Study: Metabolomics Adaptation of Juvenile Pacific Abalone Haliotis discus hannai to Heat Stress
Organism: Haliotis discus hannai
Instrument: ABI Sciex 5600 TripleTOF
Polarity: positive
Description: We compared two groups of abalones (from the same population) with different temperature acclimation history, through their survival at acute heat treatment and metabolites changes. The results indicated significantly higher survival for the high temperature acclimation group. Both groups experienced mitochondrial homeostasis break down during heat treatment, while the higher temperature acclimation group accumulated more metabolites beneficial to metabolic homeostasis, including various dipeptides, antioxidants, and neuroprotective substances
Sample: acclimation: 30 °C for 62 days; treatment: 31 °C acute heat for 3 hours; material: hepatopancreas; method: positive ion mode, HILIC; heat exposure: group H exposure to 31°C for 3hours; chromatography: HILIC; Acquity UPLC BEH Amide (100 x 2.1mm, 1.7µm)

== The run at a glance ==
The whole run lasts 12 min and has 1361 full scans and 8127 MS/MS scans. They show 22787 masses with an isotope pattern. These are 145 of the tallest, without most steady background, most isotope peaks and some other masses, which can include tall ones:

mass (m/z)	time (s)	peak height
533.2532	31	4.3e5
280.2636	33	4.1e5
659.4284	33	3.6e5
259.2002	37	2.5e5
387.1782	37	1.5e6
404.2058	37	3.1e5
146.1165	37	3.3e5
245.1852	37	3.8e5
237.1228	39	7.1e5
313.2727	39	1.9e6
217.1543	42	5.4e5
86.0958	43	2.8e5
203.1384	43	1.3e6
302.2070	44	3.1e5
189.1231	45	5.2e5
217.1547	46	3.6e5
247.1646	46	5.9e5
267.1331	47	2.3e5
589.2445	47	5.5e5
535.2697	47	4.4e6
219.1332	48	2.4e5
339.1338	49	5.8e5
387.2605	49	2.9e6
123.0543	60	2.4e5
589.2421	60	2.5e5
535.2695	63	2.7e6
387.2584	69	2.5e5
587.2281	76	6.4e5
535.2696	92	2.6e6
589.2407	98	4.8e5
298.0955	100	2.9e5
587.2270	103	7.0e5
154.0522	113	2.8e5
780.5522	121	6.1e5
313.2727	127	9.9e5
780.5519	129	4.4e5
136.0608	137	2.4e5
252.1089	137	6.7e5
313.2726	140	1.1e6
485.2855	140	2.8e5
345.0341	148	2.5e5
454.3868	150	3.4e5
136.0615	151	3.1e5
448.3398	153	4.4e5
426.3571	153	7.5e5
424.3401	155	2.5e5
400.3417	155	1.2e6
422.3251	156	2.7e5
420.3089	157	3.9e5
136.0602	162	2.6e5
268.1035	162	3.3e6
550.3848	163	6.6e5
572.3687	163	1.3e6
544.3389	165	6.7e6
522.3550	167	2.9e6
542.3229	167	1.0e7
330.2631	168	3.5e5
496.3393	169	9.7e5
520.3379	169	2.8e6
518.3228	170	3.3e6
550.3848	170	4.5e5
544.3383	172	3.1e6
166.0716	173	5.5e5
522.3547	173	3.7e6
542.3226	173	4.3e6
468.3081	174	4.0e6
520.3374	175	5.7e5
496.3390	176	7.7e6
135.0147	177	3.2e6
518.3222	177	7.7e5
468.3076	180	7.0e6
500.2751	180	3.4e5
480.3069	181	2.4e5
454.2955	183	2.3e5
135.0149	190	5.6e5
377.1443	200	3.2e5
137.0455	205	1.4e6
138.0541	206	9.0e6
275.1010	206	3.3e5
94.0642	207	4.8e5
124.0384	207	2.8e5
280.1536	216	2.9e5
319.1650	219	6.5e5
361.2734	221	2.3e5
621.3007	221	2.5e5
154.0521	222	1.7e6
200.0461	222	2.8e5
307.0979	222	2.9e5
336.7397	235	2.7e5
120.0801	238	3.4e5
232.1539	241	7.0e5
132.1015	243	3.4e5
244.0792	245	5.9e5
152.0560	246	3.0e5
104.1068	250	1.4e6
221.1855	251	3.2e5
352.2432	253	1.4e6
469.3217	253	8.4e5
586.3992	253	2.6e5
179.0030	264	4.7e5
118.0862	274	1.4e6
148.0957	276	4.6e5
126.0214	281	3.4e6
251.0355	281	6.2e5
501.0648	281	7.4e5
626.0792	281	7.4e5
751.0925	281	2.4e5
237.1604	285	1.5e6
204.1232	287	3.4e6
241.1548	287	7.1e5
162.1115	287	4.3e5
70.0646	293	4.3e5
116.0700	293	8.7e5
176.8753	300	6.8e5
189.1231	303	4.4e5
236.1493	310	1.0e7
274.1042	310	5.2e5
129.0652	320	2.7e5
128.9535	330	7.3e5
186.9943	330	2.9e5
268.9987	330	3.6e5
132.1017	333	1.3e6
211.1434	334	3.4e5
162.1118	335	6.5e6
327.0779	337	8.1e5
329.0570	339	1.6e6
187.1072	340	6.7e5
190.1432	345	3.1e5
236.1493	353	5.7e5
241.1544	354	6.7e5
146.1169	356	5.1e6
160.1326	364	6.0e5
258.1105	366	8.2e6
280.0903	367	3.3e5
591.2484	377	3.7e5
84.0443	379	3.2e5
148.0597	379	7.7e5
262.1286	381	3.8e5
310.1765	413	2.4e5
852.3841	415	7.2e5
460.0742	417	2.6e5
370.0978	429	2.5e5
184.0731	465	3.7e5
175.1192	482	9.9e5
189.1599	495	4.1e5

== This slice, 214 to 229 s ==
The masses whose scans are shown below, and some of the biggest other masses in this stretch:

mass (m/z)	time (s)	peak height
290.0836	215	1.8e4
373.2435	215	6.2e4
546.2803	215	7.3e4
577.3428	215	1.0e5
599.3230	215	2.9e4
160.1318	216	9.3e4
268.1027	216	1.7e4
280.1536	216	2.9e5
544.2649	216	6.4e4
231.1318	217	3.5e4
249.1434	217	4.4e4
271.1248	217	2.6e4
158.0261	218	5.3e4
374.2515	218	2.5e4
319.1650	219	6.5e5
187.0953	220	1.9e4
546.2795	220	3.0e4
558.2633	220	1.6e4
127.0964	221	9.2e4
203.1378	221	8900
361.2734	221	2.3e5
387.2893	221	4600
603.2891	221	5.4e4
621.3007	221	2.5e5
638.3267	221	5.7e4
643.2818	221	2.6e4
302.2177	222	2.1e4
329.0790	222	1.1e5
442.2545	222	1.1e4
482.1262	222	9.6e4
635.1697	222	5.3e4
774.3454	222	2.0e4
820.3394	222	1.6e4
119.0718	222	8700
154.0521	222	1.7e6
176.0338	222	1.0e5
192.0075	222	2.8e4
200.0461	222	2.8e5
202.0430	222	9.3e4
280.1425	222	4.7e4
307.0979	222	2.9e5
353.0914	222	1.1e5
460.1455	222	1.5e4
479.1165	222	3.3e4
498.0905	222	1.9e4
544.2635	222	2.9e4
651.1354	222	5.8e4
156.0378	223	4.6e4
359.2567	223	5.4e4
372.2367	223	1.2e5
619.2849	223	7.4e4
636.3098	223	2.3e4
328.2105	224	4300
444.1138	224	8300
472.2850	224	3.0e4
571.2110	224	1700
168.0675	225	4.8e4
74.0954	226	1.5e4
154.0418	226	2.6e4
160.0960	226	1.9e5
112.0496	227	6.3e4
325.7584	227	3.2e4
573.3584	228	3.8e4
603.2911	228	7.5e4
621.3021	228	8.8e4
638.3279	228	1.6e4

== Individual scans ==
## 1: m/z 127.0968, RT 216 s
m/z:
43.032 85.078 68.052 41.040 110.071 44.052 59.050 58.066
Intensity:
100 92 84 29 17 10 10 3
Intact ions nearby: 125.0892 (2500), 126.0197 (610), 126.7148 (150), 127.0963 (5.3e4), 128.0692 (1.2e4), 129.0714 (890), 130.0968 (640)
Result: Precursor loses NH3 to 110.071. No formula scored well. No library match.

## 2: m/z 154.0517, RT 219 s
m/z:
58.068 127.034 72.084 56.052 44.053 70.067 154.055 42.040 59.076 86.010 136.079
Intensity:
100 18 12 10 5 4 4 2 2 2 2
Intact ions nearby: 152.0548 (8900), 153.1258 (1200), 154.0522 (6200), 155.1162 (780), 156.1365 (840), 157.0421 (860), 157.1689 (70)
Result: Ion formula probably C4H12NO3S+. The call may need more than this one scan. Some main peaks are unassigned, so the spectrum may be mixed.

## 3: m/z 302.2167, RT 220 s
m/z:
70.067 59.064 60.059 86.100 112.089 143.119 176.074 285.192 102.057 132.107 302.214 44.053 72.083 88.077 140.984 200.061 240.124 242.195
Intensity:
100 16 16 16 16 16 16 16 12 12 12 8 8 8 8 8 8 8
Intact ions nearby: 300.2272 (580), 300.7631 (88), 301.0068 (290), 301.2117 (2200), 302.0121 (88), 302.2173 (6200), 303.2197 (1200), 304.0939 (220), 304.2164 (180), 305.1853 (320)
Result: Precursor loses NH3 to 285.192. Low-mass fragments fit 102.057 C4H8NO2+, 88.077 C4H10NO+, 72.083 C4H10N+, 70.067 C4H8N+. Possible markers: 70.067 (proline immonium). No formula scored well. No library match.

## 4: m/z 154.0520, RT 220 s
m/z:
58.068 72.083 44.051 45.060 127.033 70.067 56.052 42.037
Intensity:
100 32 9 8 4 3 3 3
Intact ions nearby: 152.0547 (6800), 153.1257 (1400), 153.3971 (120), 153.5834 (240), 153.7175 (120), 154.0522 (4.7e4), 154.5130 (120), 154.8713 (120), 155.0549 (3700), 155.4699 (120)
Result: The ion is C4H12NO3S+. Some main peaks are unassigned, so the spectrum may be mixed.

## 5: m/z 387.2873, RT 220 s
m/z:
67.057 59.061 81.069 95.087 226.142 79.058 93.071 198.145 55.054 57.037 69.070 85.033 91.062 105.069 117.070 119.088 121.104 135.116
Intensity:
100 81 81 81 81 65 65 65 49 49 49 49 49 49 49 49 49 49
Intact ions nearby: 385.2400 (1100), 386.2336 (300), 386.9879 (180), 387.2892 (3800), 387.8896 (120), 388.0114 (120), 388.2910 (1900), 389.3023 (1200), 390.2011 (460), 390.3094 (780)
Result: Low-mass fragments fit 95.087 C7H11+, 93.071 C7H9+, 69.070 C5H9+, 59.061 C2H7N2+, 55.054 C4H7+. No formula scored well. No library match.

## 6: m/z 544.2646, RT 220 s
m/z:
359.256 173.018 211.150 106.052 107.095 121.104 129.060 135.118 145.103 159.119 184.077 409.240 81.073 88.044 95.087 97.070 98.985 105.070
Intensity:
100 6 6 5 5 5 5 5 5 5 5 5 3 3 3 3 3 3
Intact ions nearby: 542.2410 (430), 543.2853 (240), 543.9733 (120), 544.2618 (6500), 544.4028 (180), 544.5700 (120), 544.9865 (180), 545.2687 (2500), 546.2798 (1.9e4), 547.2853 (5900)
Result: The ion is C26H43NO9P+. Class: Glycerophospholipids. A better scan would help confirm this.
Peak assignments: 106.052 C3H8NO3+; 135.118 C10H15+; 145.103 C11H13+; 159.119 C12H15+; 184.077 C12H10NO+; 211.150 C16H19+; 409.240 C19H38O7P+

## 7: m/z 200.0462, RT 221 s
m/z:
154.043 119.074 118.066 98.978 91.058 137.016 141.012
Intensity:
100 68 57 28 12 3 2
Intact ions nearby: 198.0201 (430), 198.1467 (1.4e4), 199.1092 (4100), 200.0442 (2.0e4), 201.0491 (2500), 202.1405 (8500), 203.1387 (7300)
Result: C9H10ClNO2, seen as [M+H]+. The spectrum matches Fenclonine, NC(Cc1ccc(Cl)cc1)C(=O)O (MSI level 2). Isomers are not excluded.
Peak assignments: 118.066 C8H8N+; 137.016 C8H6Cl+; 141.012 C7H6ClO+; 154.043 C8H9ClN+

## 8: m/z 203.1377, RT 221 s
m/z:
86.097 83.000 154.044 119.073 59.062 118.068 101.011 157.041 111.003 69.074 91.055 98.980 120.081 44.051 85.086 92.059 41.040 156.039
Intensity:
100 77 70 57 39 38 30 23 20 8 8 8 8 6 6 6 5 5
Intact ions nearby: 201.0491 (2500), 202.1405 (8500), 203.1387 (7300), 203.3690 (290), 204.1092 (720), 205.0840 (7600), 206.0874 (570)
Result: Ion formula probably C9H19N2O3+. The call may need more than this one scan.
Peak assignments: 41.040 C3H5+; 44.051 C2H6N+; 59.062 C2H7N2+; 86.097 C5H12N+; 91.055 C7H7+; 118.068 C8H8N+; 120.081 C8H10N+
Structure candidates for C9H18N2O3 [M+H]+, most likely first: Ala-Ile, CCC(C)C(NC(=O)C(C)N)C(=O)O, p=0.17; Ala-Leu, CC(C)CC(NC(=O)C(C)N)C(=O)O, p=0.03; none of these, p=0.80

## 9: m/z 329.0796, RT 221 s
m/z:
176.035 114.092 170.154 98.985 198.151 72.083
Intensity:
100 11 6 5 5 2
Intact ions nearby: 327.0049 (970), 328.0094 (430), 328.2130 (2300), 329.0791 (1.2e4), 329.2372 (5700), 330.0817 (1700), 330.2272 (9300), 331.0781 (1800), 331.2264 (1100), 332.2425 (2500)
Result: Comes out with scan 2, and together they fit one molecule, C4H11NO3S, as [M+H]+ there and [2M+Na]+ here. Tentatively 2-(Dimethylamino)ethanesulfonic acid, CN(C)CCS(=O)(=O)O (C4H11NO3S, [2M+Na]+). This ion alone may not settle the call.
Peak assignments: 114.092 C6H12NO+; 176.035 C4H11NNaO3S+

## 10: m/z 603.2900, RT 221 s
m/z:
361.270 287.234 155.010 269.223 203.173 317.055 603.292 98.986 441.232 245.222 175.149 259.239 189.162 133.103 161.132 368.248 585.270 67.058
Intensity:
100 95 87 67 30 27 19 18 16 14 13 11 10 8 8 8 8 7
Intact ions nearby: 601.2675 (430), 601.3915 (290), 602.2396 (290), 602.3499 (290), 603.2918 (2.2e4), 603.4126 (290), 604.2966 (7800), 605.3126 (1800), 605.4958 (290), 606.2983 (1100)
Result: Ion formula probably C29H48O11P+.

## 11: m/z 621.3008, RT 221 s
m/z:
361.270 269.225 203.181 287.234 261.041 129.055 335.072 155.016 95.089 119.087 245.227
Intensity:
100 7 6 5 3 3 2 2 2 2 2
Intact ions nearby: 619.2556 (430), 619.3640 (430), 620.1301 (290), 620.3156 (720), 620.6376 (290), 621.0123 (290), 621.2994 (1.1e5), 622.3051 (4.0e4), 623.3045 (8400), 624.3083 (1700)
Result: Probably LPI 20:4, C29H49O12P, as [M+H]+.
Peak assignments: 203.181 C15H23+

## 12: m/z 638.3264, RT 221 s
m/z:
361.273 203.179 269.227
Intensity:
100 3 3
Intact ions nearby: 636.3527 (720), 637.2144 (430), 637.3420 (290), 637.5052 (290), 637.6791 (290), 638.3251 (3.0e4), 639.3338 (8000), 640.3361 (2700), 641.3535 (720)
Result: Comes out with scan 11, and the two masses fit one molecule, C29H49O12P, as [M+H]+ there and [M+NH4]+ here. So this ion is probably C29H53NO12P+.

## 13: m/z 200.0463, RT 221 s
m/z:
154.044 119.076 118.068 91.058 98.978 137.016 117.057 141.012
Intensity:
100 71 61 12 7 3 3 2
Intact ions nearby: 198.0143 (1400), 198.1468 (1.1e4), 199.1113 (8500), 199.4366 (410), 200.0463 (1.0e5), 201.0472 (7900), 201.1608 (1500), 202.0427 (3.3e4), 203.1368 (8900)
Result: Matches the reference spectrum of Fenclonine. Formula C9H10ClNO2, ion [M+H]+, structure NC(Cc1ccc(Cl)cc1)C(=O)O. Regioisomers cannot be ruled out by MS2.
Peak assignments: 118.068 C8H8N+; 137.016 C8H6Cl+; 141.012 C7H6ClO+; 154.044 C8H9ClN+

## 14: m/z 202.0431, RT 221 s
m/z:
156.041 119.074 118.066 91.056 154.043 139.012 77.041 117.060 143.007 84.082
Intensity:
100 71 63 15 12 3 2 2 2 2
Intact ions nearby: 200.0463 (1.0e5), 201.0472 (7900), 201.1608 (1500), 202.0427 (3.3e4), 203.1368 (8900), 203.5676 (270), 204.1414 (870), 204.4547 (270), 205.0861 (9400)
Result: The ion is C9H11ClNO2+. The selected precursor is its M+2 isotope peak.

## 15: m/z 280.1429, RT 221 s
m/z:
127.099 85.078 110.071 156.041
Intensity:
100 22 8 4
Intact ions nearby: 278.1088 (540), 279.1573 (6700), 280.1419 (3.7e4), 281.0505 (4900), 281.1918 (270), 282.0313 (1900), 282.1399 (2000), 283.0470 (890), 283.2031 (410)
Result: Level 4: C17H17N3O | [M+H]+.
Peak assignments: 85.078 C4H9N2+; 110.071 C5H8N3+

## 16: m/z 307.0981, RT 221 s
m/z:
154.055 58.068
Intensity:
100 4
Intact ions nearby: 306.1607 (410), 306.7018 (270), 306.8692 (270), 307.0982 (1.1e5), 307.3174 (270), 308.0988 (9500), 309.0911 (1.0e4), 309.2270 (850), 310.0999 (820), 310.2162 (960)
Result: Elutes with scan 9, and the two masses fit one molecule, C4H11NO3S, as [2M+Na]+ there and [2M+H]+ here. Tentatively 2-(Dimethylamino)ethanesulfonic acid, CN(C)CCS(=O)(=O)O (C4H11NO3S, [2M+H]+). This ion alone may not settle the call.
Peak assignments: 154.055 C4H12NO3S+

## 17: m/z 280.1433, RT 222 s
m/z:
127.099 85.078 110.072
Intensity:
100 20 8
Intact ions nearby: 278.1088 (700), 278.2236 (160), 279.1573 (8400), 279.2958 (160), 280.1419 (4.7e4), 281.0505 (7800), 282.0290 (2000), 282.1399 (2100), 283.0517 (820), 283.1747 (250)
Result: Formula only (level 4): C17H17N3O, [M+H]+.
Peak assignments: 85.078 C4H9N2+; 110.072 C5H8N3+

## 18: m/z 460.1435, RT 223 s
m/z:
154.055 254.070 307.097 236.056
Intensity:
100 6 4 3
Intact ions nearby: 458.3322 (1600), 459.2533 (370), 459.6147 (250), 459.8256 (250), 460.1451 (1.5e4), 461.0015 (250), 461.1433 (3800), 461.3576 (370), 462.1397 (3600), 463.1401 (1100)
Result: No formula scored well. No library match.

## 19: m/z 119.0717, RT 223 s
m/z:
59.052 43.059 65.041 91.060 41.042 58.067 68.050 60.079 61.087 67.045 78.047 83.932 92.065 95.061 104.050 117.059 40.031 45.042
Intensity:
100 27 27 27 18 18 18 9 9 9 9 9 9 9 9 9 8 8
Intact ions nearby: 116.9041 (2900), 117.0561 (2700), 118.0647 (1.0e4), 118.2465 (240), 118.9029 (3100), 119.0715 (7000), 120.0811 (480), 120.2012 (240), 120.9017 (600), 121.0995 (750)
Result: Precursor loses 3 H2O to 65.041, C2H4O2 to 59.052. Low-mass fragments fit 58.067 C3H8N+. No formula scored well. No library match.

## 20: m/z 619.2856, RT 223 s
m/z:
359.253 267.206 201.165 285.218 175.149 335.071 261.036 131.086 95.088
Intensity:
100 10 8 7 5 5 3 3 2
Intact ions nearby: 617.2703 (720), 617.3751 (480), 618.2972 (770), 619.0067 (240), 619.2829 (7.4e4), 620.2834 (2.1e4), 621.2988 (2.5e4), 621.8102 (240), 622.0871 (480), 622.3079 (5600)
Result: Probably LPI 20:5, C29H47O12P, as [M+H]+.
Peak assignments: 175.149 C13H19+; 201.165 C15H21+

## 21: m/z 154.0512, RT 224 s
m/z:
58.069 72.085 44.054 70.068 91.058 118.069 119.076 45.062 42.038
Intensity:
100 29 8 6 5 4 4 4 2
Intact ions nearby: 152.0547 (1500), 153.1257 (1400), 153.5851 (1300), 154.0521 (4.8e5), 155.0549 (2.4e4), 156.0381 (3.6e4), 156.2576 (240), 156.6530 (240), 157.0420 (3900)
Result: Comes out with scan 9, and the two masses fit one molecule, C4H11NO3S, as [2M+Na]+ there and [M+H]+ here. That would make the ion C4H12NO3S+.

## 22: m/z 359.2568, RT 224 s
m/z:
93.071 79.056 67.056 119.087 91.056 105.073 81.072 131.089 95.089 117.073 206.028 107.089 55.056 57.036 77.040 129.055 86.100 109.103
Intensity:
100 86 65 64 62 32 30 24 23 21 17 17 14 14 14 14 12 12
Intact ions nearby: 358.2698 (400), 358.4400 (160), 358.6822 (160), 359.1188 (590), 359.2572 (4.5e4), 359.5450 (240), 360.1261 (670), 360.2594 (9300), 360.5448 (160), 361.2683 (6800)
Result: Comes out with scan 6, whose fragments include this mass, so it may be a piece formed before the scan. From this scan alone: The ion is C23H35O3+.
Peak assignments: 55.056 C4H7+; 77.040 C6H5+; 79.056 C6H7+; 81.072 C6H9+; 91.056 C7H7+; 93.071 C7H9+; 109.103 C8H13+; 119.087 C9H11+; 129.055 C6H9O3+

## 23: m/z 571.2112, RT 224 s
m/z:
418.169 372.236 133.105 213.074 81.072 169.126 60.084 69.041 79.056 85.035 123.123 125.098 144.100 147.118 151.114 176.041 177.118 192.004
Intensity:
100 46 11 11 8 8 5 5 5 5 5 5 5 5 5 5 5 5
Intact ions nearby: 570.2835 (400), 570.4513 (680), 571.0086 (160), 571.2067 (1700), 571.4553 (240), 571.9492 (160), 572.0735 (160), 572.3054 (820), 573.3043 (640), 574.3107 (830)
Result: Low-mass fragments fit 151.114 C10H15O+, 125.098 C8H13O+, 81.072 C6H9+, 79.056 C6H7+. No formula scored well. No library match.

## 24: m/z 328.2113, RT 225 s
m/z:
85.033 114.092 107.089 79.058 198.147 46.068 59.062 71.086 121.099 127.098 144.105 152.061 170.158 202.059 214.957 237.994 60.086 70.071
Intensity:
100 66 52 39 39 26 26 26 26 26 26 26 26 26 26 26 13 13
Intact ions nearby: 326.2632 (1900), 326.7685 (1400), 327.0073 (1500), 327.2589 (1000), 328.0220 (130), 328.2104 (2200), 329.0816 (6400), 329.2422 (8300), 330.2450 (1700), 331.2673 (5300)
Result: Ion formula probably C17H30NO5+. Some main peaks are unassigned, so the spectrum may be mixed.

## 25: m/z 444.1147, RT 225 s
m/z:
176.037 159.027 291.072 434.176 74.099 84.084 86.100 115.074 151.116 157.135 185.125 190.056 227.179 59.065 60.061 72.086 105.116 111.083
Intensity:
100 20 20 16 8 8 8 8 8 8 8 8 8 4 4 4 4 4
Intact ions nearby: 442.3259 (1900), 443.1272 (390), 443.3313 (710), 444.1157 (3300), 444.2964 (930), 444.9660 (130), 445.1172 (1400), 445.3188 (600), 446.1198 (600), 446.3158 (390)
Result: Ranked ion formulas (unconfirmed): C17H23N3O9P+, score 0.10. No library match.

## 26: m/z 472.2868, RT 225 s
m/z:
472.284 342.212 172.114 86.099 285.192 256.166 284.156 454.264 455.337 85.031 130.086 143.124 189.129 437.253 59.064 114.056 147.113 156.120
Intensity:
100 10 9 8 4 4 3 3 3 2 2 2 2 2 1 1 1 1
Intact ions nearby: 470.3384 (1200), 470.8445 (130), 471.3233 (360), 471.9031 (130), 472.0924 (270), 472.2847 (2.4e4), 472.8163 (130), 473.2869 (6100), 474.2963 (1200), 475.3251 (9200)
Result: Precursor loses H2O + NH3 to 437.253. Low-mass fragments fit 172.114 C12H14N+, 147.113 C6H15N2O2+, 86.099 C5H12N+. Possible markers: 86.099 (leucine or isoleucine immonium). No formula scored well. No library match.

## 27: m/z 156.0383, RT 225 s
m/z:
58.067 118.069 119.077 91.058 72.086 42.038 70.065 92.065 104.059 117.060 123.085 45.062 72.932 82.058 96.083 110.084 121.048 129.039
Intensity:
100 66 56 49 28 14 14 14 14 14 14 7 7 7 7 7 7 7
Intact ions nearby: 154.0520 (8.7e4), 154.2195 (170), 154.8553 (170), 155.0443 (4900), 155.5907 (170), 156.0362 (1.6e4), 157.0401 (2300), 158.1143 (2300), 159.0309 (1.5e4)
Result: No formula scored well. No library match.

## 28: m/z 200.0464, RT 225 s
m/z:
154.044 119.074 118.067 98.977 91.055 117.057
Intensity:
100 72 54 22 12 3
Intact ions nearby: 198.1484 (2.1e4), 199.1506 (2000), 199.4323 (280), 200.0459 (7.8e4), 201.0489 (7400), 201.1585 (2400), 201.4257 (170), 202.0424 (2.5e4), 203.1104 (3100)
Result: Putatively Fenclonine (C9H10ClNO2, [M+H]+): NC(Cc1ccc(Cl)cc1)C(=O)O.
Peak assignments: 91.055 C7H7+ benzyl/tropylium; 118.067 C8H8N+; 154.044 C8H9ClN+

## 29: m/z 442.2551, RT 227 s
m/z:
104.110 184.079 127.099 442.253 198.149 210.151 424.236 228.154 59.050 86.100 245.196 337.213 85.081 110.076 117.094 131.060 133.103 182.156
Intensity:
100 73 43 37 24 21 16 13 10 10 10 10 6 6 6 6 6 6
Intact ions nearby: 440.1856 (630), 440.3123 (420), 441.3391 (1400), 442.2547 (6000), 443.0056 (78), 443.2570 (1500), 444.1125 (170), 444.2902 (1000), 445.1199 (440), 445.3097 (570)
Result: Low-mass fragments fit 133.103 C10H13+, 59.050 C3H7O+. No formula scored well. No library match.

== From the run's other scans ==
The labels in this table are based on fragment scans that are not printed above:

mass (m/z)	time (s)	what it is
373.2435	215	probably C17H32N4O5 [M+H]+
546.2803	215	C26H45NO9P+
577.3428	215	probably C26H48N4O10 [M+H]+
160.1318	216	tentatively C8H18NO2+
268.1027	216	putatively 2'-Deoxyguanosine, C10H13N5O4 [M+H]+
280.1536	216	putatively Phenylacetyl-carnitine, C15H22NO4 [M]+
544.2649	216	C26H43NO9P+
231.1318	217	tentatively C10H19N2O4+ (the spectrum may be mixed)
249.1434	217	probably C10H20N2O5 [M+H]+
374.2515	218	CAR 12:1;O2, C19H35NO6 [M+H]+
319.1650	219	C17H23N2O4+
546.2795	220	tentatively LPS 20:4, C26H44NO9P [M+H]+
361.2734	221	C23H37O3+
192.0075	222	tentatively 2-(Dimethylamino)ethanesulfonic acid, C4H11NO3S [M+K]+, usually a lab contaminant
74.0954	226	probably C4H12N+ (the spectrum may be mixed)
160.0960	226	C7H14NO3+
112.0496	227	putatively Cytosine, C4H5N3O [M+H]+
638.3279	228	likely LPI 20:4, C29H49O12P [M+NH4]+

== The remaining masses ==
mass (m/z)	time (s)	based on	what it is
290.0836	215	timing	probably [M+Na]+ of the molecule that gives 268.1027 (putatively 2'-Deoxyguanosine)
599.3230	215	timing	probably [M+Na]+ of the molecule that gives 577.3428 (C26H48N4O10)
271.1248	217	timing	probably [M+Na]+ of the molecule that gives 249.1434 (C10H20N2O5)
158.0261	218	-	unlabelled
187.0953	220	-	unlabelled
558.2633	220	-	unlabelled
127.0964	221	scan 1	unlabelled
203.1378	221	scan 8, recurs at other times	tentatively C9H19N2O3+ (perhaps background, or a peak's tail)
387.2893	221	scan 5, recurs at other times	unlabelled (perhaps background, or a peak's tail)
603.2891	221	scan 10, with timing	probably [M+H-H2O]+ of the molecule that gives 621.3007 (likely LPI 20:4)
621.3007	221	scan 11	likely LPI 20:4, C29H49O12P [M+H]+
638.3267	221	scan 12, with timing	probably [M+NH4]+ of the molecule that gives 621.3007 (likely LPI 20:4)
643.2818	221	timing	probably [M+Na]+ of the molecule that gives 621.3007 (likely LPI 20:4)
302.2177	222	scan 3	unlabelled
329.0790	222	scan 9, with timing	probably [2M+Na]+ of the molecule that gives 192.0075 (tentatively 2-(Dimethylamino)ethanesulfonic acid), usually a lab contaminant
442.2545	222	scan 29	unlabelled
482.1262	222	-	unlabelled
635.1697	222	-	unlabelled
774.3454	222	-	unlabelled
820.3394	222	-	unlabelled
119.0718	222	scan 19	unlabelled
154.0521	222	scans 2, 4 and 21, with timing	probably [M+H]+ of the molecule that gives 192.0075 (tentatively 2-(Dimethylamino)ethanesulfonic acid), usually a lab contaminant
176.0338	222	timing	probably [M+Na]+ of the molecule that gives 192.0075 (tentatively 2-(Dimethylamino)ethanesulfonic acid), usually a lab contaminant
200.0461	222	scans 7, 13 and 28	putatively Fenclonine, C9H10ClNO2 [M+H]+, often an added standard
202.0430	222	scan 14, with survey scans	probably an isotope peak of 200.0461
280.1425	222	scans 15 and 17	probably C17H17N3O [M+H]+
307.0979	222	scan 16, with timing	probably [2M+H]+ of the molecule that gives 192.0075 (tentatively 2-(Dimethylamino)ethanesulfonic acid), usually a lab contaminant
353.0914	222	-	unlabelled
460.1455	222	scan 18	unlabelled
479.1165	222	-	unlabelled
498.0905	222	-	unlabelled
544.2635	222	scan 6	probably C26H43NO9P+
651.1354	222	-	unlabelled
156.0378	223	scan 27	unlabelled
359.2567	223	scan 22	C23H35O3+
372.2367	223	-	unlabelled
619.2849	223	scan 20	likely LPI 20:5, C29H47O12P [M+H]+
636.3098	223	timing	probably [M+NH4]+ of the molecule that gives 619.2849 (likely LPI 20:5)
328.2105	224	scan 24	tentatively C17H30NO5+ (the spectrum may be mixed)
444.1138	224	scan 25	unlabelled
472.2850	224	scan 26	unlabelled
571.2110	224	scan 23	unlabelled
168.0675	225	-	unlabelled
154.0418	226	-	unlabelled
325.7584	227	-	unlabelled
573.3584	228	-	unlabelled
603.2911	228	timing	probably [M+H-H2O]+ of the molecule that gives 638.3279 (likely LPI 20:4)
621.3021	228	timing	probably [M+H]+ of the molecule that gives 638.3279 (likely LPI 20:4)

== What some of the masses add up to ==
- At 215 s, 2 masses probably come from one molecule, C26H48N4O10: 577.3428 [M+H]+ and 599.3230 [M+Na]+.
- At 216 s, 2 masses probably come from one molecule, putatively 2'-Deoxyguanosine (C10H13N5O4): 268.1027 [M+H]+ and 290.0836 [M+Na]+.
- At 217 s, 2 masses probably come from one molecule, C10H20N2O5: 249.1434 [M+H]+ and 271.1248 [M+Na]+.
- At 221 s, 4 masses probably come from one molecule, likely LPI 20:4 (C29H49O12P): 621.3007 [M+H]+, 643.2818 [M+Na]+, 638.3267 [M+NH4]+ and 603.2891 [M+H-H2O]+.
- At 222 s, 5 masses probably come from one molecule, tentatively 2-(Dimethylamino)ethanesulfonic acid (C4H11NO3S), usually a lab contaminant: 192.0075 [M+K]+, 154.0521 [M+H]+, 176.0338 [M+Na]+, 307.0979 [2M+H]+ and 329.0790 [2M+Na]+.
- At 223 s, 2 masses probably come from one molecule, likely LPI 20:5 (C29H47O12P): 619.2849 [M+H]+ and 636.3098 [M+NH4]+.
- At 228 s, 3 masses probably come from one molecule, likely LPI 20:4 (C29H49O12P): 638.3279 [M+NH4]+, 621.3021 [M+H]+ and 603.2911 [M+H-H2O]+.